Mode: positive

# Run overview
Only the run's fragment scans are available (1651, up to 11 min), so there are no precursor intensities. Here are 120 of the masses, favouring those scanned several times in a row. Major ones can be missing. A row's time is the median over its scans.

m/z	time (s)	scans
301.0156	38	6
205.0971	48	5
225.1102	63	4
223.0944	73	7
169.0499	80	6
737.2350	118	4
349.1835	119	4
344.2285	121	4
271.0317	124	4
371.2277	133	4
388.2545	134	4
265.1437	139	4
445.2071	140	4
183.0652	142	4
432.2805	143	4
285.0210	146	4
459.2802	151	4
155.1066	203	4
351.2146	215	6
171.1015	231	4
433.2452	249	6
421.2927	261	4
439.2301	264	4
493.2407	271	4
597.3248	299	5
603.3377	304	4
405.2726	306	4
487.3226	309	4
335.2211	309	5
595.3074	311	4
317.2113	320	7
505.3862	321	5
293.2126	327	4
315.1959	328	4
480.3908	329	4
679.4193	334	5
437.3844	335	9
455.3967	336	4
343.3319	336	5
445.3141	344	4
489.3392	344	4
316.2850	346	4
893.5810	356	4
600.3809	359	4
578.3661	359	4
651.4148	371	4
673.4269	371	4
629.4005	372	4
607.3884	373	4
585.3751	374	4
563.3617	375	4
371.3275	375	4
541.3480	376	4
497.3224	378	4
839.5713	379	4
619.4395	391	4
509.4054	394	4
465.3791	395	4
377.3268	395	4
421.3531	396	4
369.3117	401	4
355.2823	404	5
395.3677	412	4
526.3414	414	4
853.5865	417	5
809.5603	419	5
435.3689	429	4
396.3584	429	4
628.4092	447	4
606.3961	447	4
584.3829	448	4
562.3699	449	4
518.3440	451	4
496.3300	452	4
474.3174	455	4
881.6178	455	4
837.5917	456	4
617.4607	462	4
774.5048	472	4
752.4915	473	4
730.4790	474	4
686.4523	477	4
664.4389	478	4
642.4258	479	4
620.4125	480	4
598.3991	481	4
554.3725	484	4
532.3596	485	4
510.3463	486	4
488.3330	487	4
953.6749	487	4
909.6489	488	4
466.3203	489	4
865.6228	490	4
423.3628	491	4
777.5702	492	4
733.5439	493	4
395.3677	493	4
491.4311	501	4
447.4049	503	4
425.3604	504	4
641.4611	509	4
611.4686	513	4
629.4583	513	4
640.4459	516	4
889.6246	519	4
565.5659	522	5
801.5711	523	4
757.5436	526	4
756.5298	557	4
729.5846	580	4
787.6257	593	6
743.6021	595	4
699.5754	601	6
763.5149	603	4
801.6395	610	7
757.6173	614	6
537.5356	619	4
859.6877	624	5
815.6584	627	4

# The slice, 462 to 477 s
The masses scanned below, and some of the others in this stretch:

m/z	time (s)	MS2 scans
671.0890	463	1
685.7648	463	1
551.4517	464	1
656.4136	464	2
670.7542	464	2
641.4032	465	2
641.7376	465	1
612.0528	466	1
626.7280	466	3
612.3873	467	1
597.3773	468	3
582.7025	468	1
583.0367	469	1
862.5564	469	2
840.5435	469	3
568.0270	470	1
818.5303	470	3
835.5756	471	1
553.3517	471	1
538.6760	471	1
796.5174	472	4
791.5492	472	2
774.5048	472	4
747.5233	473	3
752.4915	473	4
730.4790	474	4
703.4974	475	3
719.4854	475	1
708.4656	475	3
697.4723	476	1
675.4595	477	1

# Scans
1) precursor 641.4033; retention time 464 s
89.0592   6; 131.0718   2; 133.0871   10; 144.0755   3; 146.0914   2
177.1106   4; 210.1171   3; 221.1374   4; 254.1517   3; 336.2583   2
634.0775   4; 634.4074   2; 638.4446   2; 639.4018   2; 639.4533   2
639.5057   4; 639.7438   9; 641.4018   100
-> Ion formula probably C36H58NaO8+. A better scan would help confirm this.

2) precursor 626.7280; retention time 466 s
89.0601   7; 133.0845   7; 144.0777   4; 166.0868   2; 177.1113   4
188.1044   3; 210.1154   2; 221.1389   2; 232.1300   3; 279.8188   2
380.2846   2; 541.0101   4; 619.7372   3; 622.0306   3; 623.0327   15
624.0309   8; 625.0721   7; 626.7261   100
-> Small ions: 89.0601 C4H9O2+.

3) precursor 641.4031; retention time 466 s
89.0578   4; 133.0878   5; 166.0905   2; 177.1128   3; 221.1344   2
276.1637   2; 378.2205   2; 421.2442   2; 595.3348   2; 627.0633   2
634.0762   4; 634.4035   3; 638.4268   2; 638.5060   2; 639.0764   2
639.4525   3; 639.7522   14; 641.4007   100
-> Ion formula probably C36H58NaO8+. A better scan would help confirm this.

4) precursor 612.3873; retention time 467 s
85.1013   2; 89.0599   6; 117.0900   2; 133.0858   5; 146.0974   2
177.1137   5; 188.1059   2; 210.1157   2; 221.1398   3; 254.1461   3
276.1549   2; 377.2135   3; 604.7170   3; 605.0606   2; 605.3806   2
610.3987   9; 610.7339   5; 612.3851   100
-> Small ions: 89.0599 C4H9O2+, 85.1013 C6H13+.

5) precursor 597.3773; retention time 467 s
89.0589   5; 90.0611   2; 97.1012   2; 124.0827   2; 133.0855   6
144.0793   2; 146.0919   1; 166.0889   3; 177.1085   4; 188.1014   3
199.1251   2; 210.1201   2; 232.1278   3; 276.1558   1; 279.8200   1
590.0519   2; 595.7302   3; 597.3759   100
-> Small ions: 146.0919 C5H12N3O2+, 97.1012 C7H13+, 89.0589 C4H9O2+.

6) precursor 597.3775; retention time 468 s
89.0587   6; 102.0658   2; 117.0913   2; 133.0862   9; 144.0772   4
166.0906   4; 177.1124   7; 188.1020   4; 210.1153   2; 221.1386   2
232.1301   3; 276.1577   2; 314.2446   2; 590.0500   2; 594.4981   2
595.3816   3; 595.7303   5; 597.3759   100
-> Small ions: 117.0913 C6H13O2+, 102.0658 C3H8N3O+.

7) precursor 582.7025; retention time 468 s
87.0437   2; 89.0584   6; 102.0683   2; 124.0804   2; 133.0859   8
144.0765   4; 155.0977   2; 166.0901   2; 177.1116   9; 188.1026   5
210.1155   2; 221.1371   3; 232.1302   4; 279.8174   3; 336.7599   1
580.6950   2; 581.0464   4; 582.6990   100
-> Small ions: 144.0765 C5H10N3O2+, 87.0437 C4H7O2+.

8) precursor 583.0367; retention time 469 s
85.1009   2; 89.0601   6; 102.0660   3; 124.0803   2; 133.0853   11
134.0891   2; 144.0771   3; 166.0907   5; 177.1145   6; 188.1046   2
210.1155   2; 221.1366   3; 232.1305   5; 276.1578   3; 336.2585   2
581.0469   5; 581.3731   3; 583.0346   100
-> Small ions: 102.0660 C3H8N3O+, 89.0601 C4H9O2+, 85.1009 C6H13+.

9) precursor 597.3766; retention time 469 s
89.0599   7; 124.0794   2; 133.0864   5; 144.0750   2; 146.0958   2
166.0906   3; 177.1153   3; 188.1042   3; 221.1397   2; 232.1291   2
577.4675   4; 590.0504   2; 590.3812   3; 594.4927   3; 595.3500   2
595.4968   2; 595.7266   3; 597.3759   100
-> Small ions: 146.0958 C10H12N+, 89.0599 C4H9O2+.

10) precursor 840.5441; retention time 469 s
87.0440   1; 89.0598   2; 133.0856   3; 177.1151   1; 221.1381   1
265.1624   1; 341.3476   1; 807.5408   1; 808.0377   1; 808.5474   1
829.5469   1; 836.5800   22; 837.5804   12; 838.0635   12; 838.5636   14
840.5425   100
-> Small ions: 89.0598 C4H9O2+.

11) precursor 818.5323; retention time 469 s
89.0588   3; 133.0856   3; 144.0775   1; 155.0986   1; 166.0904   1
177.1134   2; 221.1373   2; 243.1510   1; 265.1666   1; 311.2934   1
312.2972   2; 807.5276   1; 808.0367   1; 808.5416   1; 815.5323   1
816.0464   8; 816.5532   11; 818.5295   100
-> Ion formula probably C46H77NO9P+. A better scan would help confirm this.

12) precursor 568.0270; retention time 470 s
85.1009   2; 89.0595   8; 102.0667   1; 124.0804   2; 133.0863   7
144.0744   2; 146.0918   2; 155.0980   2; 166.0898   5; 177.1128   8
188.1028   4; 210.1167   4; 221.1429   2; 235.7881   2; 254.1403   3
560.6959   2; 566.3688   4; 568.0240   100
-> Small ions: 146.0918 C5H12N3O2+, 89.0595 C4H9O2+, 85.1009 C6H13+.

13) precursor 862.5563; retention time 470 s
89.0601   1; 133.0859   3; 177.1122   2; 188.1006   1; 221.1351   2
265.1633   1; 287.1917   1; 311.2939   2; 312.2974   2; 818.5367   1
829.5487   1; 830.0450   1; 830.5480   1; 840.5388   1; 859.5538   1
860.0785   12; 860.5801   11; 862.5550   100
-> Small ions: 89.0601 C4H9O2+.

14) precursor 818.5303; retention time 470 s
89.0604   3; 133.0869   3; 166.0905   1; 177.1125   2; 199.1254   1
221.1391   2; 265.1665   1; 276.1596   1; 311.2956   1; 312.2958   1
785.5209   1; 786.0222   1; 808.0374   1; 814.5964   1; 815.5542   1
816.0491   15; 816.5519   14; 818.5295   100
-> Ion formula probably C46H77NO9P+. A better scan would help confirm this.

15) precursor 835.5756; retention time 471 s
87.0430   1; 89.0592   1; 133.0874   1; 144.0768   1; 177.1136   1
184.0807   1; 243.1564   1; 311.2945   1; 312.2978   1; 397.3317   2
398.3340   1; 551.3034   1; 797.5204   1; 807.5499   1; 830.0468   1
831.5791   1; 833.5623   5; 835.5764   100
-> Ion formula probably C42H84NaO14+. Another ion of the same compound would help confirm this.

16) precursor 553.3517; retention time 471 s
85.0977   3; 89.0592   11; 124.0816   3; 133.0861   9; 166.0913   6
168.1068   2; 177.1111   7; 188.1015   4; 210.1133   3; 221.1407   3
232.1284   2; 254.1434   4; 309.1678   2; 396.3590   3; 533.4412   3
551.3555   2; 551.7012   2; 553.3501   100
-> Ion formula probably C32H50NaO6+. A better scan would help confirm this.

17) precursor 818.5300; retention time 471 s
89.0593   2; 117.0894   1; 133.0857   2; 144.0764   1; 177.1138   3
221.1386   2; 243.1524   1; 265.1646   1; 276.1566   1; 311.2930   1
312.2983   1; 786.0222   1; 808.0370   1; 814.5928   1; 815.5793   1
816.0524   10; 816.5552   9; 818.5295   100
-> Ion formula probably C46H77NO9P+. A better scan would help confirm this.

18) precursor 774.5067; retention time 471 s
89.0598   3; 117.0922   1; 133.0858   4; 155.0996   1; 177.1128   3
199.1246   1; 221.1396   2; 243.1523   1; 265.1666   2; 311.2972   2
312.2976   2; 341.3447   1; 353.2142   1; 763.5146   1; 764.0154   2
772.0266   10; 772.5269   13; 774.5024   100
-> Small ions: 89.0598 C4H9O2+.

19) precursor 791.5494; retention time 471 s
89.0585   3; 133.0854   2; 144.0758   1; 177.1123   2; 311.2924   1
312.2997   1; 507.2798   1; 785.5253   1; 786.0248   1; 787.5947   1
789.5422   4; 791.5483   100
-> Composition C40H80NaO13+; not identified further. Another ion of the same compound would help confirm this.

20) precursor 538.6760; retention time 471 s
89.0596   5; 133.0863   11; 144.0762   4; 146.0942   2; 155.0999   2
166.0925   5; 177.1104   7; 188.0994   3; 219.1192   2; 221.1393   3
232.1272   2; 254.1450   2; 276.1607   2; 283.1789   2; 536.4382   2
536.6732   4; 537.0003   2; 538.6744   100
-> Small ions: 144.0762 C5H10N3O2+, 89.0596 C4H9O2+.

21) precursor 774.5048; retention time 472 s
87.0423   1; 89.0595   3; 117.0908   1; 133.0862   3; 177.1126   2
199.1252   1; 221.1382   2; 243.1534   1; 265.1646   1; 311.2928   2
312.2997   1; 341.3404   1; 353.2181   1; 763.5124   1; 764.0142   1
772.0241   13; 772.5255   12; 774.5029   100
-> Small ions: 117.0908 C6H13O2+, 89.0595 C4H9O2+.

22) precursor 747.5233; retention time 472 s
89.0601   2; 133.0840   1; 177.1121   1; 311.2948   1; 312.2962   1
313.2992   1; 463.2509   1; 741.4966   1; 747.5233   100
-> Ion formula probably C38H76NaO12+.
Candidates for C38H76O12 [M+Na]+, with the chance of each: 51% CCCCCCCCCCCCCCCCCC(=O)OCCOCCOCCOCCOCCOCCOCCOCCOCCOCCO | 49% none of these
Peak formulas, by exact mass: 89.0601 C4H9O2+ | 311.2948 C20H39O2+ | 463.2509 C20H40NaO10+ | 747.5233 C38H76NaO12+ precursor

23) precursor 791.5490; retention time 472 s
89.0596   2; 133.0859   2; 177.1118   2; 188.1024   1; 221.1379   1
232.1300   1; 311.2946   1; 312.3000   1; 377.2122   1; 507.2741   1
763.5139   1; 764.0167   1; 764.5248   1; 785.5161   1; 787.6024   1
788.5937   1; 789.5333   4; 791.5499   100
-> Ion formula probably C40H80NaO13+.
Peak formulas, by exact mass: 89.0596 C4H9O2+ | 221.1379 C10H21O5+ | 311.2946 C20H39O2+ | 763.5139 C38H76NaO13+ | 791.5499 C40H80NaO13+ precursor

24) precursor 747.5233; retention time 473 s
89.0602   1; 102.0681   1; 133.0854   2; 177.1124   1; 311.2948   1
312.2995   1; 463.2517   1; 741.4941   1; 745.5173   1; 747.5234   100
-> Ion formula probably C38H76NaO12+.
Candidates for C38H76O12 [M+Na]+, with the chance of each: 51% CCCCCCCCCCCCCCCCCC(=O)OCCOCCOCCOCCOCCOCCOCCOCCOCCOCCO | 49% none of these
Peak formulas, by exact mass: 89.0602 C4H9O2+ | 311.2948 C20H39O2+ | 463.2517 C20H40NaO10+

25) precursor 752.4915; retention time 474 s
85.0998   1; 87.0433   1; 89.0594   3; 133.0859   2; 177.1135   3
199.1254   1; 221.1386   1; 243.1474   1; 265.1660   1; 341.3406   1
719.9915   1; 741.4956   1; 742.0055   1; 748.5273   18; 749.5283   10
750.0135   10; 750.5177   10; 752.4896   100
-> Small ions: 89.0594 C4H9O2+.

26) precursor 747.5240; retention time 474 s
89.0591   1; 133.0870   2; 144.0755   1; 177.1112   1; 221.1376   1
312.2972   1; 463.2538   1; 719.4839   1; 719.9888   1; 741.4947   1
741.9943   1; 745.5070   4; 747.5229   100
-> Ion formula probably C38H76NaO12+. A better scan would help confirm this.

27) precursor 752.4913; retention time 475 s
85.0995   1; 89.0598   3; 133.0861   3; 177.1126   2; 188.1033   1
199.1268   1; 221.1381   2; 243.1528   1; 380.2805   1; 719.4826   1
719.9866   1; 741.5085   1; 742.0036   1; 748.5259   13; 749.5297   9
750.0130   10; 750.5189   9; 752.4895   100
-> Small ions: 89.0598 C4H9O2+.

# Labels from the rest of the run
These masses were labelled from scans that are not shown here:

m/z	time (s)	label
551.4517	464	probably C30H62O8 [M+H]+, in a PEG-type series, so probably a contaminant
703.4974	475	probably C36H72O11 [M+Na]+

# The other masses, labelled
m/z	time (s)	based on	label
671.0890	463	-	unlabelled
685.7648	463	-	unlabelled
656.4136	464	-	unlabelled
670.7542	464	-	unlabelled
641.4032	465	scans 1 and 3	tentatively C36H58NaO8+, in a PEG-type series, so probably a contaminant
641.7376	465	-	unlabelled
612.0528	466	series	probably a PEG-type polymer or detergent, one of a series 44.026 Da apart in neutral mass
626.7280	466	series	probably a PEG-type polymer or detergent, one of a series 44.026 Da apart in neutral mass
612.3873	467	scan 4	unlabelled
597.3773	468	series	probably a PEG-type polymer or detergent, one of a series 44.026 Da apart in neutral mass
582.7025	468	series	probably a PEG-type polymer or detergent, one of a series 44.026 Da apart in neutral mass
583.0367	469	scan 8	unlabelled
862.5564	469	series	probably a PEG-type polymer or detergent, one of a series 44.026 Da apart in neutral mass
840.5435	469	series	probably a PEG-type polymer or detergent, one of a series 44.026 Da apart in neutral mass
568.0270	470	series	probably a PEG-type polymer or detergent, one of a series 44.026 Da apart in neutral mass
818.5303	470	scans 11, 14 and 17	tentatively C46H77NO9P+, in a PEG-type series, so probably a contaminant
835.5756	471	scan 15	tentatively C42H84NaO14+
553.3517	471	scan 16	tentatively C32H50NaO6+, in a PEG-type series, so probably a contaminant
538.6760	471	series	probably a PEG-type polymer or detergent, one of a series 44.026 Da apart in neutral mass
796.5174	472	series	probably a PEG-type polymer or detergent, one of a series 44.026 Da apart in neutral mass
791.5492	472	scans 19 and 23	probably C40H80NaO13+
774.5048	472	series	probably a PEG-type polymer or detergent, one of a series 44.026 Da apart in neutral mass
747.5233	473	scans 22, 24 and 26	tentatively C38H76NaO12+
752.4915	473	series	probably a PEG-type polymer or detergent, one of a series 44.026 Da apart in neutral mass
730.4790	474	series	probably a PEG-type polymer or detergent, one of a series 44.026 Da apart in neutral mass
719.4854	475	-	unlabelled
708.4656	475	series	probably a PEG-type polymer or detergent, one of a series 44.026 Da apart in neutral mass
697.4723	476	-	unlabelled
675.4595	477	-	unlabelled